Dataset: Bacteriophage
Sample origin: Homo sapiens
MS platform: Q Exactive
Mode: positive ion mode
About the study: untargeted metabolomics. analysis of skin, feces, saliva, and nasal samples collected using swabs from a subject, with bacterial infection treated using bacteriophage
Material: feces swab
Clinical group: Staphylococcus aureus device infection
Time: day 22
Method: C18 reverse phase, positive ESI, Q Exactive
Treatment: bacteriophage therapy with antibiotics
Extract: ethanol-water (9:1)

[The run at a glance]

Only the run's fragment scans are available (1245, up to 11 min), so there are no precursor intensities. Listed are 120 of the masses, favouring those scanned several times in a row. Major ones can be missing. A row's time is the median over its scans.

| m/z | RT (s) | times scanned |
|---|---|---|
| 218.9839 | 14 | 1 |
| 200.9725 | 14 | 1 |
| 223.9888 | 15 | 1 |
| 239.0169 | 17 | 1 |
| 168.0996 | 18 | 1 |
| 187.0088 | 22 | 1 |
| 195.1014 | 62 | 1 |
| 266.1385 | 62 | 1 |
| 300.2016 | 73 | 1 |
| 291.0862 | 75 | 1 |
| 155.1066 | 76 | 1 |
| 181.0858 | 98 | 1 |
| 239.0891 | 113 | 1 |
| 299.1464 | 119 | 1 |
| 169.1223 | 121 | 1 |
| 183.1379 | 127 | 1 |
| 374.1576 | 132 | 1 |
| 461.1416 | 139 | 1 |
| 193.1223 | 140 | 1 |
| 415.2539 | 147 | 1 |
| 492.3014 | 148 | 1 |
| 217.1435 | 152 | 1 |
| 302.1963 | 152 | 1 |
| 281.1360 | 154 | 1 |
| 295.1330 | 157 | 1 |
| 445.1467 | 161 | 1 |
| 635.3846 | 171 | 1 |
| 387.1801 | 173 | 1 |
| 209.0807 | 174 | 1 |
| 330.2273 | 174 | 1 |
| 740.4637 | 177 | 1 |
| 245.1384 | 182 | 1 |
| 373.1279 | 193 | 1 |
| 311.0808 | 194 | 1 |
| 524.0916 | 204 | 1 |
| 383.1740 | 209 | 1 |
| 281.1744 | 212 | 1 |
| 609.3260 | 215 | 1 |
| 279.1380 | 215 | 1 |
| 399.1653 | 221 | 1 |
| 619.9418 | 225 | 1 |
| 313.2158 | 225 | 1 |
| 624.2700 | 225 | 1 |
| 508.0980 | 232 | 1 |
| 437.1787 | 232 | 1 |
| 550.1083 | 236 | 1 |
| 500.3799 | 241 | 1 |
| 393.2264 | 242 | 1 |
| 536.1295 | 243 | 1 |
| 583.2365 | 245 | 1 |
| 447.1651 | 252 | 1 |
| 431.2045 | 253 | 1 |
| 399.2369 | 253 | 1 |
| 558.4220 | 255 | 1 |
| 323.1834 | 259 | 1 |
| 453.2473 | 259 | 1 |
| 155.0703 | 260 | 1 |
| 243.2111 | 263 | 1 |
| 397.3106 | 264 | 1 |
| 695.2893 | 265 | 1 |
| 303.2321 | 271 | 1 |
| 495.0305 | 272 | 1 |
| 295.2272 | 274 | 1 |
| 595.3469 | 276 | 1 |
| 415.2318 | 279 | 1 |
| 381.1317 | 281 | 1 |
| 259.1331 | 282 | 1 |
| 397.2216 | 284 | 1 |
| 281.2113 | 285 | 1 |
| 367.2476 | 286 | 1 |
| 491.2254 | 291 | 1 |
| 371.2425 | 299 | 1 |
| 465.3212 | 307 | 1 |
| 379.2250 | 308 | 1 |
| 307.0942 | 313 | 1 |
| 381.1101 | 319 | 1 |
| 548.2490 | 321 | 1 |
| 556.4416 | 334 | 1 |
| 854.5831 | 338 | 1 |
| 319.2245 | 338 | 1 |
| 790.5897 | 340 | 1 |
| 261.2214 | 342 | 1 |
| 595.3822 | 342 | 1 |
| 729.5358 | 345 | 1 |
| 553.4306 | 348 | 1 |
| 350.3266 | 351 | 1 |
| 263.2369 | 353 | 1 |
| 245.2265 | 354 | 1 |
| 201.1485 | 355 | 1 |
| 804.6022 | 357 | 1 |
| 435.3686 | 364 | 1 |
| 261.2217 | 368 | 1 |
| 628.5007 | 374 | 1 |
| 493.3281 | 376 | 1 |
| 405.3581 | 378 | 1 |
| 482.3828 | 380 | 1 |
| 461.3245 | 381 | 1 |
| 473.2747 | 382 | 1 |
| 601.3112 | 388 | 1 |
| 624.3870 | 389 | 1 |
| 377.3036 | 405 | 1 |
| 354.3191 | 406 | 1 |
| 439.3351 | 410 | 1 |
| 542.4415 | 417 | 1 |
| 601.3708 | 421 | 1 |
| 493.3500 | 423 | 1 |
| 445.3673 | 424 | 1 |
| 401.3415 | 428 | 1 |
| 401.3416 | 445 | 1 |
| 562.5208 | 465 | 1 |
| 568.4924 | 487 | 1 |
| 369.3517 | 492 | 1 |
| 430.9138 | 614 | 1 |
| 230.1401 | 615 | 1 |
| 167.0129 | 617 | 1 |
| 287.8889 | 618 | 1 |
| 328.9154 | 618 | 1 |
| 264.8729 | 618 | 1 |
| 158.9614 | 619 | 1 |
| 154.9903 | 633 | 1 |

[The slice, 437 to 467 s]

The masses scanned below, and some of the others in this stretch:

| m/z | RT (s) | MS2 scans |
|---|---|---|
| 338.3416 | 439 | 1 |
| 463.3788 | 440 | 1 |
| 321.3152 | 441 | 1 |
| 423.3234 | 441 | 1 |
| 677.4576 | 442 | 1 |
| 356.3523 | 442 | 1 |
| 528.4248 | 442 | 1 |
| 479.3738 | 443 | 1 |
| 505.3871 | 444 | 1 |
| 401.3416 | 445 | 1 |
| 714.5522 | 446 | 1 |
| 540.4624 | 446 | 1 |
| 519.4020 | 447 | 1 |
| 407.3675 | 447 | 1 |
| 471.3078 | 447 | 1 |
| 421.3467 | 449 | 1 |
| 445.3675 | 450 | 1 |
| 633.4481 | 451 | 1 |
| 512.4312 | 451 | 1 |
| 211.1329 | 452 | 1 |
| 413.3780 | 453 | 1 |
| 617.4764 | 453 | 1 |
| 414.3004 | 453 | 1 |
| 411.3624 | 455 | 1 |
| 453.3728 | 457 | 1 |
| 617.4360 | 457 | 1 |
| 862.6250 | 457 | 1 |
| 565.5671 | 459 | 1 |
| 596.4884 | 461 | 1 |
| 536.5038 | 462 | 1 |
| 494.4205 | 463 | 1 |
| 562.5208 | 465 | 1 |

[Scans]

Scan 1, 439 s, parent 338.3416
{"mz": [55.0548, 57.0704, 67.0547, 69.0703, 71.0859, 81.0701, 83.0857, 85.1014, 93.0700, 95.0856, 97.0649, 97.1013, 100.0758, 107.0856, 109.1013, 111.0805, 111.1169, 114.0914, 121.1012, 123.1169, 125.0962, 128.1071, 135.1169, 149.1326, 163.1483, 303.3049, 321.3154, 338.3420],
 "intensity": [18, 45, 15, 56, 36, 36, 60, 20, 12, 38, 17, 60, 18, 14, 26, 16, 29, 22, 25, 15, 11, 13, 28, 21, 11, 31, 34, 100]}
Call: Ion formula C22H44NO+; adduct and structure open. Estimated probability 1.00.
Fragment ions:
  55.0548 C4H7+
  57.0704 C4H9+
  67.0547 C5H7+
  69.0703 C5H9+
  71.0859 C5H11+
  81.0701 C6H9+
  83.0857 C6H11+
  85.1014 C6H13+
  93.0700 C7H9+
  95.0856 C7H11+
  97.0649 C6H9O+
  97.1013 C7H13+
  100.0758 C5H10NO+
  107.0856 C8H11+
  109.1013 C8H13+
  111.0805 C7H11O+
  111.1169 C8H15+
  114.0914 C6H12NO+
  121.1012 C9H13+
  123.1169 C9H15+
  125.0962 C8H13O+
  128.1071 C7H14NO+
  135.1169 C10H15+
  149.1326 C11H17+
  163.1483 C12H19+
  303.3049 C22H39+ loss of H2O + NH3
  321.3154 C22H41O+ loss of NH3
  338.3420 C22H44NO+ (precursor)

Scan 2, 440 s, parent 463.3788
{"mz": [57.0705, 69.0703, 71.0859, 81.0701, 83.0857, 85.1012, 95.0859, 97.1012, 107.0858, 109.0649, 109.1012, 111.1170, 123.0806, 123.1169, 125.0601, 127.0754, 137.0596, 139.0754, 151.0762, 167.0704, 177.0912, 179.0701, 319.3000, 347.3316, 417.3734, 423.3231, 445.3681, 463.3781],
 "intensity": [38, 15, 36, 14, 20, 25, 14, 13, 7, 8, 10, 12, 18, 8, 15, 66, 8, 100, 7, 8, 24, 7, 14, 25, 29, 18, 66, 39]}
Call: Ion formula C29H51O4+; adduct and structure open. Estimated probability 0.98.
Fragment ions:
  57.0705 C4H9+
  69.0703 C5H9+
  71.0859 C5H11+
  81.0701 C6H9+
  83.0857 C6H11+
  85.1012 C6H13+
  95.0859 C7H11+
  97.1012 C7H13+
  107.0858 C8H11+
  109.0649 C7H9O+
  109.1012 C8H13+
  111.1170 C8H15+
  123.0806 C8H11O+
  123.1169 C9H15+
  125.0601 C7H9O2+
  127.0754 C7H11O2+
  137.0596 C8H9O2+
  139.0754 C8H11O2+
  151.0762 C9H11O2+
  167.0704 C9H11O3+
  177.0912 C11H13O2+
  179.0701 C10H11O3+
  319.3000 C22H39O+ loss of C7H12O3
  347.3316 C24H43O+ loss of C5H8O3
  417.3734 C28H49O2+ loss of CH2O2
  445.3681 C29H49O3+ loss of H2O
  463.3781 C29H51O4+ (precursor)

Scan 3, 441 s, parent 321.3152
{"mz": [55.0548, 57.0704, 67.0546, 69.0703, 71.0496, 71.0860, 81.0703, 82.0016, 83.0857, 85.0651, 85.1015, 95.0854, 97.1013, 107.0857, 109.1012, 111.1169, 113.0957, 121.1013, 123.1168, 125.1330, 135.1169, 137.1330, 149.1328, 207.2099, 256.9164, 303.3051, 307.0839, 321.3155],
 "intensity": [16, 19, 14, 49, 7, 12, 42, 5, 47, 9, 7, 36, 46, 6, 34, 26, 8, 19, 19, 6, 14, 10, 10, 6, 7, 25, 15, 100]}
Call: Ion formula C22H41O+; adduct and structure open. Estimated probability 1.00.
Fragment ions:
  55.0548 C4H7+
  57.0704 C4H9+
  67.0546 C5H7+
  69.0703 C5H9+
  71.0496 C4H7O+
  71.0860 C5H11+
  81.0703 C6H9+
  83.0857 C6H11+
  85.0651 C5H9O+
  85.1015 C6H13+
  95.0854 C7H11+
  97.1013 C7H13+
  107.0857 C8H11+
  109.1012 C8H13+
  111.1169 C8H15+
  113.0957 C7H13O+
  121.1013 C9H13+
  123.1168 C9H15+ loss of C13H26O
  125.1330 C9H17+ loss of C13H24O
  135.1169 C10H15+ loss of C12H26O
  137.1330 C10H17+ loss of C12H24O
  149.1328 C11H17+ loss of C11H24O
  207.2099 C15H27+ loss of C7H14O
  303.3051 C22H39+ loss of H2O
  321.3155 C22H41O+ (precursor)

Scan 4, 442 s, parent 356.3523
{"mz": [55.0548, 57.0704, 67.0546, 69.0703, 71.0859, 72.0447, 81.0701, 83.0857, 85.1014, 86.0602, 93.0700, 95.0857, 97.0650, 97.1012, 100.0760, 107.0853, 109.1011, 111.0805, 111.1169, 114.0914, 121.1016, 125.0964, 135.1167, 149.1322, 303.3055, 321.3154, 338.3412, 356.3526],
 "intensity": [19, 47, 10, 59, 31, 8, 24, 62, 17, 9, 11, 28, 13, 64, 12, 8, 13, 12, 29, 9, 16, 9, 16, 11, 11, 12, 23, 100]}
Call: Ion C22H46NO2+, likely [M+H]+ of C22H45NO2; structure open. Estimated probability 0.92. Likely class: Fatty Acyls.
Fragment ions:
  55.0548 C4H7+
  57.0704 C4H9+
  67.0546 C5H7+
  69.0703 C5H9+
  71.0859 C5H11+
  72.0447 C3H6NO+
  81.0701 C6H9+
  83.0857 C6H11+
  85.1014 C6H13+
  86.0602 C4H8NO+
  93.0700 C7H9+
  95.0857 C7H11+
  97.0650 C6H9O+
  97.1012 C7H13+
  100.0760 C5H10NO+
  107.0853 C8H11+
  109.1011 C8H13+
  111.0805 C7H11O+
  111.1169 C8H15+
  114.0914 C6H12NO+
  121.1016 C9H13+
  125.0964 C8H13O+
  135.1167 C10H15+
  149.1322 C11H17+
  303.3055 C22H39+ loss of 2 H2O + NH3
  321.3154 C22H41O+ loss of H2O + NH3
  338.3412 C22H44NO+ loss of H2O
  356.3526 C22H46NO2+ (precursor)

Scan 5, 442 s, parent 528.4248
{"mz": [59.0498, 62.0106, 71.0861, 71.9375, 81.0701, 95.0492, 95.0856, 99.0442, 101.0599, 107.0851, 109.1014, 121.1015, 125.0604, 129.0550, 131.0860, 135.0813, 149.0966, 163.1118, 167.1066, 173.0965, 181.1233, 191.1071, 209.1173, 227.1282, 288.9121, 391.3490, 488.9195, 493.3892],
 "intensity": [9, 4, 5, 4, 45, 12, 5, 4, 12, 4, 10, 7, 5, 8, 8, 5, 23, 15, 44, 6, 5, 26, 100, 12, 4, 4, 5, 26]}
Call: Ion C30H58NO6+, likely [M+NH4]+ of C30H54O6; structure open. Estimated probability 0.93.
Fragment ions:
  59.0498 C3H7O+
  71.0861 C5H11+
  81.0701 C6H9+
  95.0492 C6H7O+
  95.0856 C7H11+
  99.0442 C5H7O2+
  101.0599 C5H9O2+
  107.0851 C8H11+
  109.1014 C8H13+
  121.1015 C9H13+
  125.0604 C7H9O2+
  129.0550 C6H9O3+
  131.0860 C10H11+
  135.0813 C9H11O+
  149.0966 C10H13O+
  163.1118 C11H15O+
  167.1066 C10H15O2+
  173.0965 C12H13O+
  181.1233 C11H17O2+
  191.1071 C12H15O2+
  209.1173 C12H17O3+
  227.1282 C12H19O4+
  493.3892 C30H53O5+ loss of H2O + NH3

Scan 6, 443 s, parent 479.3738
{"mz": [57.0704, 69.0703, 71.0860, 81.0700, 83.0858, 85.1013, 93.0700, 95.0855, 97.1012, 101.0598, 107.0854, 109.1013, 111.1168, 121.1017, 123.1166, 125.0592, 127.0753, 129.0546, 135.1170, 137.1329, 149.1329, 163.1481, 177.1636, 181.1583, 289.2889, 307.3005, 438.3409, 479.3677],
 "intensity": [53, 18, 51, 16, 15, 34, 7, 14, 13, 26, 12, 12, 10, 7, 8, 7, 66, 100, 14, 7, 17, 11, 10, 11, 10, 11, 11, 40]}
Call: Level 4: C29H51O5+.
Fragment ions:
  57.0704 C4H9+
  69.0703 C5H9+
  71.0860 C5H11+
  81.0700 C6H9+
  83.0858 C6H11+
  85.1013 C6H13+
  93.0700 C7H9+
  95.0855 C7H11+
  97.1012 C7H13+
  101.0598 C5H9O2+
  107.0854 C8H11+
  109.1013 C8H13+
  111.1168 C8H15+
  121.1017 C9H13+
  123.1166 C9H15+
  125.0592 C7H9O2+
  127.0753 C7H11O2+
  129.0546 C6H9O3+
  135.1170 C10H15+
  137.1329 C10H17+
  149.1329 C11H17+
  163.1481 C12H19+
  177.1636 C13H21+
  181.1583 C12H21O+
  289.2889 C21H37+ loss of C8H14O5
  307.3005 C21H39O+ loss of C8H12O4
  479.3677 C29H51O5+ (precursor)

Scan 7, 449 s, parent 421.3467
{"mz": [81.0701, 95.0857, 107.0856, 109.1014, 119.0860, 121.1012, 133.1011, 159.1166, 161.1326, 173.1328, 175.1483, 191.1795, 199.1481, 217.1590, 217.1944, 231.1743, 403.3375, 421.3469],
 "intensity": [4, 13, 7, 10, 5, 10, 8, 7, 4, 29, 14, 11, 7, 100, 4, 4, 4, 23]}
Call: Ion formula C30H45O+; adduct and structure open. Estimated probability 0.98.
Fragment ions:
  81.0701 C6H9+
  95.0857 C7H11+
  107.0856 C8H11+
  109.1014 C8H13+
  119.0860 C9H11+
  121.1012 C9H13+
  133.1011 C10H13+
  159.1166 C12H15+
  161.1326 C12H17+
  173.1328 C13H17+
  175.1483 C13H19+
  191.1795 C14H23+
  199.1481 C15H19+
  217.1590 C15H21O+
  217.1944 C16H25+
  231.1743 C16H23O+ loss of C14H22
  403.3375 C30H43+ loss of H2O
  421.3469 C30H45O+ (precursor)

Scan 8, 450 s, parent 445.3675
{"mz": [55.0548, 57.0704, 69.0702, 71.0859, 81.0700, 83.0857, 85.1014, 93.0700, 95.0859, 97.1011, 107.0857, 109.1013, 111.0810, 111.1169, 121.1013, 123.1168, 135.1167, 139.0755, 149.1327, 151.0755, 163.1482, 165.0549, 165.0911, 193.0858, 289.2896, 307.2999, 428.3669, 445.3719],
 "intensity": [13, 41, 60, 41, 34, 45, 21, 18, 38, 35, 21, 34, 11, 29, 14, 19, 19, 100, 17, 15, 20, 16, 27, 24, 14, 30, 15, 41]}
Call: Ion formula C29H49O3+; adduct and structure open. Estimated probability 0.98.
Fragment ions:
  55.0548 C4H7+
  57.0704 C4H9+
  69.0702 C5H9+
  71.0859 C5H11+
  81.0700 C6H9+
  83.0857 C6H11+
  85.1014 C6H13+
  93.0700 C7H9+
  95.0859 C7H11+
  97.1011 C7H13+
  107.0857 C8H11+
  109.1013 C8H13+
  111.0810 C7H11O+
  111.1169 C8H15+
  121.1013 C9H13+
  123.1168 C9H15+
  135.1167 C10H15+
  139.0755 C8H11O2+
  149.1327 C11H17+
  151.0755 C9H11O2+
  163.1482 C12H19+
  165.0549 C9H9O3+
  165.0911 C10H13O2+
  193.0858 C11H13O3+
  289.2896 C21H37+ loss of C8H12O3
  307.2999 C21H39O+ loss of C8H10O2
  445.3719 C29H49O3+ (precursor)

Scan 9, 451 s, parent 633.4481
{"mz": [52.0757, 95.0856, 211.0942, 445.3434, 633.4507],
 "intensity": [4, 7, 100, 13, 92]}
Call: Best ion formula, uncertain: C39H62NaO5+. Another ion of the same compound would help confirm this. Estimated probability 0.76.
Fragment ions:
  95.0856 C7H11+
  211.0942 C9H16NaO4+
  445.3434 C30H46NaO+ loss of C9H16O4
  633.4507 C39H62NaO5+ (precursor)

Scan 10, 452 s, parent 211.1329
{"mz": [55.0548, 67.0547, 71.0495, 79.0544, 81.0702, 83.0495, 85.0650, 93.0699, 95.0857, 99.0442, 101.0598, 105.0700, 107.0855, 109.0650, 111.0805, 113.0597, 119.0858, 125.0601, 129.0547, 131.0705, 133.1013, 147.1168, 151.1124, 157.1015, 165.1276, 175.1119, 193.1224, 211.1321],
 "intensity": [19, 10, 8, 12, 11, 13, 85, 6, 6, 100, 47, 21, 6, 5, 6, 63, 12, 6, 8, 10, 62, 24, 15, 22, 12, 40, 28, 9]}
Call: Ion formula C12H19O3+; adduct and structure open. Estimated probability 1.00.
Fragment ions:
  55.0548 C4H7+ loss of C8H12O3
  67.0547 C5H7+ loss of C7H12O3
  71.0495 C4H7O+ loss of C8H12O2
  79.0544 C6H7+ loss of C6H12O3
  81.0702 C6H9+ loss of C6H10O3
  83.0495 C5H7O+ loss of C7H12O2
  85.0650 C5H9O+ loss of C7H10O2
  93.0699 C7H9+ loss of C5H10O3
  95.0857 C7H11+ loss of C5H8O3
  99.0442 C5H7O2+ loss of C7H12O
  101.0598 C5H9O2+ loss of C7H10O
  105.0700 C8H9+ loss of C4H10O3
  107.0855 C8H11+ loss of C4H8O3
  109.0650 C7H9O+ loss of C5H10O2
  111.0805 C7H11O+ loss of C5H8O2
  113.0597 C6H9O2+ loss of C6H10O
  119.0858 C9H11+ loss of C3H8O3
  125.0601 C7H9O2+ loss of C5H10O
  129.0547 C6H9O3+ loss of C6H10
  131.0705 C6H11O3+ loss of C6H8
  133.1013 C10H13+ loss of C2H6O3
  147.1168 C11H15+ loss of CH2O2 + H2O
  151.1124 C10H15O+ loss of C2H4O2
  157.1015 C12H13+ loss of 3 H2O
  165.1276 C11H17O+ loss of CH2O2
  175.1119 C12H15O+ loss of 2 H2O
  193.1224 C12H17O2+ loss of H2O
  211.1321 C12H19O3+ (precursor)

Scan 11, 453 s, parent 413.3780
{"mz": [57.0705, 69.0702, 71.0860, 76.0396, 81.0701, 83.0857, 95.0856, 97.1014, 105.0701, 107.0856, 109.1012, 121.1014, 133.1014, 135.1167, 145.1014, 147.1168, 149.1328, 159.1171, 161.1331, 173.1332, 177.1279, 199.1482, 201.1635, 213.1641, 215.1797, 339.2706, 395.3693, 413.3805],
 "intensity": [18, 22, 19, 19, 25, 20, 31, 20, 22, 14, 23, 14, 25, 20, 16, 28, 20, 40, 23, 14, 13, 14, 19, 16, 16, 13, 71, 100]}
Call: Ion formula C29H49O+; adduct and structure open. Estimated probability 0.99.
Fragment ions:
  57.0705 C4H9+
  69.0702 C5H9+
  71.0860 C5H11+
  81.0701 C6H9+
  83.0857 C6H11+
  95.0856 C7H11+
  97.1014 C7H13+
  105.0701 C8H9+
  107.0856 C8H11+
  109.1012 C8H13+
  121.1014 C9H13+
  133.1014 C10H13+
  135.1167 C10H15+
  145.1014 C11H13+
  147.1168 C11H15+
  149.1328 C11H17+
  159.1171 C12H15+
  161.1331 C12H17+
  173.1332 C13H17+
  177.1279 C12H17O+
  199.1482 C15H19+
  201.1635 C15H21+
  213.1641 C16H21+
  215.1797 C16H23+ loss of C13H26O
  413.3805 C29H49O+ (precursor)
Structure candidates, most likely first:
  CCC(CCC(C)C1CCC2C3CC(O)C4(O)CC(O)CCC4(C)C3CCC12C)C(C)C as [M+H-2H2O]+, p=0.30
  CCC(CCC(C)C1CCC2C3C(O)CC4(O)CC(O)CCC4(C)C3CCC12C)C(C)C as [M+H-2H2O]+, p=0.07
  Ikshusterol, CCC(CCC(C)C1CCC2C3C(O)C=C4CC(O)CCC4(C)C3CCC12C)C(C)C as [M+H-H2O]+, p=0.04
  not listed, p=0.59

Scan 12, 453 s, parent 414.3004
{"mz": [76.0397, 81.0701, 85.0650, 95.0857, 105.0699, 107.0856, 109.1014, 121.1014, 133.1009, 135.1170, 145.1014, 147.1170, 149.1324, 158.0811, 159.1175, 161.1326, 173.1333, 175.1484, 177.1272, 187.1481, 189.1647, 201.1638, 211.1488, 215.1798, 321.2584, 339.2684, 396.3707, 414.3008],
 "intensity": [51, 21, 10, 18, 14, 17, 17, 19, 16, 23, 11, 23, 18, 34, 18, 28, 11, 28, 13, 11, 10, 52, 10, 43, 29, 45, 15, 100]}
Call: [M+H-2H2O]+, C26H43NO5, CC(CCC(=O)NCC(=O)O)C1CCC2C3C(O)CC4CC(O)CCC4(C)C3CCC12C, Glycoursodeoxycholic acid [level 2].
Fragment ions:
  76.0397 C2H6NO2+
  81.0701 C6H9+
  85.0650 C5H9O+
  95.0857 C7H11+
  105.0699 C8H9+
  107.0856 C8H11+
  109.1014 C8H13+
  121.1014 C9H13+
  133.1009 C10H13+
  135.1170 C10H15+
  145.1014 C11H13+
  147.1170 C11H15+
  149.1324 C11H17+
  158.0811 C7H12NO3+ from *C(C)CCC(=O)NCC(=O)O
  159.1175 C12H15+
  161.1326 C12H17+
  173.1333 C13H17+
  175.1484 C13H19+
  177.1272 C12H17O+
  187.1481 C14H19+
  189.1647 C14H21+
  201.1638 C15H21+
  211.1488 C16H19+
  215.1798 C16H23+ loss of C10H17NO3
  321.2584 C24H33+ loss of C2H7NO3
  339.2684 C24H35O+ loss of C2H5NO2
  414.3008 C26H40NO3+ (precursor)

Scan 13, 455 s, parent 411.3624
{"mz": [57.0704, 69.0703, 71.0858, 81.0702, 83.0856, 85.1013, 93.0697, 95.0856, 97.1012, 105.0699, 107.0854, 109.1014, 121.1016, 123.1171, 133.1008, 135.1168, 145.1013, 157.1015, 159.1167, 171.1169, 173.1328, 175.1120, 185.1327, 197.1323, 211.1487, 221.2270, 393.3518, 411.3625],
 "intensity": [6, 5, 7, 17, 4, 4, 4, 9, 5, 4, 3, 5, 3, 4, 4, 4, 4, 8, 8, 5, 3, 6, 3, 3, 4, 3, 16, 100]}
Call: Ion formula C29H47O+; adduct and structure open. Estimated probability 1.00. Likely class: Steroids and steroid derivatives.
Fragment ions:
  57.0704 C4H9+
  69.0703 C5H9+
  71.0858 C5H11+
  81.0702 C6H9+
  83.0856 C6H11+
  85.1013 C6H13+
  93.0697 C7H9+
  95.0856 C7H11+
  97.1012 C7H13+
  105.0699 C8H9+
  107.0854 C8H11+
  109.1014 C8H13+
  121.1016 C9H13+
  123.1171 C9H15+
  133.1008 C10H13+
  135.1168 C10H15+
  145.1013 C11H13+
  157.1015 C12H13+
  159.1167 C12H15+
  171.1169 C13H15+
  173.1328 C13H17+
  175.1120 C12H15O+
  185.1327 C14H17+
  197.1323 C15H17+
  211.1487 C16H19+
  221.2270 C16H29+ loss of C13H18O
  393.3518 C29H45+ loss of H2O
  411.3625 C29H47O+ (precursor)

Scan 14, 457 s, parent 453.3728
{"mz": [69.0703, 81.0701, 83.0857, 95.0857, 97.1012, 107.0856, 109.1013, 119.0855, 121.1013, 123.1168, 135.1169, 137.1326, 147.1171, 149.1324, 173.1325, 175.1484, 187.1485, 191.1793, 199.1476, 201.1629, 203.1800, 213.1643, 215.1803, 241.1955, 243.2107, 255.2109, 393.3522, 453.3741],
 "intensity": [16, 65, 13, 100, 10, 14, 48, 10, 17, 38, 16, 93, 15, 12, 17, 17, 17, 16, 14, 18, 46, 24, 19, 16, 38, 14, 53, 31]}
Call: Ion formula C31H49O2+; adduct and structure open. Estimated probability 1.00.
Fragment ions:
  69.0703 C5H9+
  81.0701 C6H9+
  83.0857 C6H11+
  95.0857 C7H11+
  97.1012 C7H13+
  107.0856 C8H11+
  109.1013 C8H13+
  119.0855 C9H11+
  121.1013 C9H13+
  123.1168 C9H15+
  135.1169 C10H15+
  137.1326 C10H17+
  147.1171 C11H15+
  149.1324 C11H17+
  173.1325 C13H17+
  175.1484 C13H19+
  187.1485 C14H19+
  191.1793 C14H23+
  199.1476 C15H19+
  203.1800 C15H23+
  213.1643 C16H21+
  215.1803 C16H23+
  241.1955 C18H25+
  243.2107 C18H27+
  255.2109 C19H27+ loss of C12H22O2
  393.3522 C29H45+ loss of C2H4O2
  453.3741 C31H49O2+ (precursor)

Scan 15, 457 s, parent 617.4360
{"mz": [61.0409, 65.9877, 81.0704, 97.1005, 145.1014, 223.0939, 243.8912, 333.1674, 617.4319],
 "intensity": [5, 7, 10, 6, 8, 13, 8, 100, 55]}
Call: By mass alone: 145.1014 C11H13+, 81.0704 C6H9+.

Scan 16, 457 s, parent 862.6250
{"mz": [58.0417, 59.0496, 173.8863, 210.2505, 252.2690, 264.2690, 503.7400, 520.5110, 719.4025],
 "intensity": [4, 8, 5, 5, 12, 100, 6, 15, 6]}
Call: Ion C46H88NO13+, likely [M+H]+ of C46H87NO13; structure open. Estimated probability 0.96. Likely class: Sphingolipids.
Fragment ions:
  59.0496 C3H7O+
  252.2690 C17H34N+
  264.2690 C18H34N+
  520.5110 C34H66NO2+

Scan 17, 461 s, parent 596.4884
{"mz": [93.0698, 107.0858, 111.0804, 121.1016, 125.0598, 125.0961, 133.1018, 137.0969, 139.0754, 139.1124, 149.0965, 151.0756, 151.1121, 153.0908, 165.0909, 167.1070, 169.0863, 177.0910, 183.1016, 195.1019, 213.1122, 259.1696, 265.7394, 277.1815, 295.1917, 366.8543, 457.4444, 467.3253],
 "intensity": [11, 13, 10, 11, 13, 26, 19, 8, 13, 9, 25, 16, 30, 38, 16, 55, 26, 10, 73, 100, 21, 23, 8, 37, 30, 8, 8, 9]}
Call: Ion C35H66NO6+, likely [M+NH4]+ of C35H62O6; structure open. Estimated probability 0.92.
Fragment ions:
  93.0698 C7H9+
  107.0858 C8H11+
  111.0804 C7H11O+
  121.1016 C9H13+
  125.0598 C7H9O2+
  125.0961 C8H13O+
  133.1018 C10H13+
  137.0969 C9H13O+
  139.0754 C8H11O2+
  139.1124 C9H15O+
  149.0965 C10H13O+
  151.0756 C9H11O2+
  151.1121 C10H15O+
  153.0908 C9H13O2+
  165.0909 C10H13O2+
  167.1070 C10H15O2+
  169.0863 C9H13O3+
  177.0910 C11H13O2+
  183.1016 C10H15O3+
  195.1019 C11H15O3+
  213.1122 C11H17O4+
  259.1696 C17H23O2+

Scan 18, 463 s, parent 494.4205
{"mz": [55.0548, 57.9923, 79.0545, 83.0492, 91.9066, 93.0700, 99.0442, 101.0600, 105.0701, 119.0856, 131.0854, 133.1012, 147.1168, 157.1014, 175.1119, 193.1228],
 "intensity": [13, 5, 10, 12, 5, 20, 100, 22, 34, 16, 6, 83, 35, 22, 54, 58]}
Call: Best ion formula, uncertain: C30H56NO4+. Estimated probability 0.88.
Fragment ions:
  55.0548 C4H7+
  79.0545 C6H7+
  83.0492 C5H7O+
  93.0700 C7H9+
  99.0442 C5H7O2+
  101.0600 C5H9O2+
  105.0701 C8H9+
  119.0856 C9H11+
  131.0854 C10H11+
  133.1012 C10H13+
  147.1168 C11H15+
  157.1014 C12H13+
  175.1119 C12H15O+
  193.1228 C12H17O2+

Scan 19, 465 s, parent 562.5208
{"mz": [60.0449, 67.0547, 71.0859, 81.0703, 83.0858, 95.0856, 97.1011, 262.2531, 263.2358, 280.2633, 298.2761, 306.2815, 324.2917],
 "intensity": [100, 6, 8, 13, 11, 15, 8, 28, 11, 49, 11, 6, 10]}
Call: Tentatively the lipid Cer 36:2;O3 (C36H69NO4, [M+H-H2O]+). Estimated probability 0.54.
Fragment ions:
  60.0449 C2H6NO+
  67.0547 C5H7+
  71.0859 C5H11+
  81.0703 C6H9+
  83.0858 C6H11+
  95.0856 C7H11+
  97.1011 C7H13+
  262.2531 C18H32N+
  280.2633 C18H34NO+

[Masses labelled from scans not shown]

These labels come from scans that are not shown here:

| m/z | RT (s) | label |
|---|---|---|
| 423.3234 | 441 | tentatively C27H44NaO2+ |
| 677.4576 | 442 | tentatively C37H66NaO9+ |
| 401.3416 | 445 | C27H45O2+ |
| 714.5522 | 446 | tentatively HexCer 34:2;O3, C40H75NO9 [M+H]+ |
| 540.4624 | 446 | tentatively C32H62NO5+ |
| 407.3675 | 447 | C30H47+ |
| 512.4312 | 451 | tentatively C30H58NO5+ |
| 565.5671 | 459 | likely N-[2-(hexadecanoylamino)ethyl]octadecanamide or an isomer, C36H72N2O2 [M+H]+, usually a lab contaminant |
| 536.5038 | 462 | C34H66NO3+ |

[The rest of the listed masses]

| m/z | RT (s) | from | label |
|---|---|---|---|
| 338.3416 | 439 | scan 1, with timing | probably [M+H-H2O]+ of the molecule that gives 356.3523 (C22H45NO2) |
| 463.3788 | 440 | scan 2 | C29H51O4+ |
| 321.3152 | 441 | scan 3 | C22H41O+ |
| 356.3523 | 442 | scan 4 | probably C22H45NO2 [M+H]+ |
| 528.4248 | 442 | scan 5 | probably C30H54O6 [M+NH4]+ |
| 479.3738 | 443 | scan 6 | C29H51O5+ |
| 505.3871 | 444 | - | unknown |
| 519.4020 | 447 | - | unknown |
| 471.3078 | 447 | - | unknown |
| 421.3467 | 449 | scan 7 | C30H45O+ |
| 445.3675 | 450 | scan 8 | C29H49O3+ |
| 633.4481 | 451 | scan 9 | tentatively C39H62NaO5+ |
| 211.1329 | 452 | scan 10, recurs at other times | C12H19O3+ (perhaps background, or a peak's tail) |
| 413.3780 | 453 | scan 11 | C29H49O+ |
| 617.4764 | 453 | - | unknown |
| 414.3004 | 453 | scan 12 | putatively Glycoursodeoxycholic acid, C26H43NO5 [M+H-2H2O]+ |
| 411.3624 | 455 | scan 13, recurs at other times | C29H47O+ (perhaps background, or a peak's tail) |
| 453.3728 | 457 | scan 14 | C31H49O2+ |
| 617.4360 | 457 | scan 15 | unknown |
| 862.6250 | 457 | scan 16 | probably C46H87NO13 [M+H]+ |
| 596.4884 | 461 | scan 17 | probably C35H62O6 [M+NH4]+ |
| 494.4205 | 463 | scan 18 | tentatively C30H56NO4+ |
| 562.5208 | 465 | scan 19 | tentatively Cer 36:2;O3, C36H69NO4 [M+H-H2O]+ |

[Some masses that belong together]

- At 442 s, 2 masses probably come from one molecule, C22H45NO2: 356.3523 [M+H]+ and 338.3416 [M+H-H2O]+.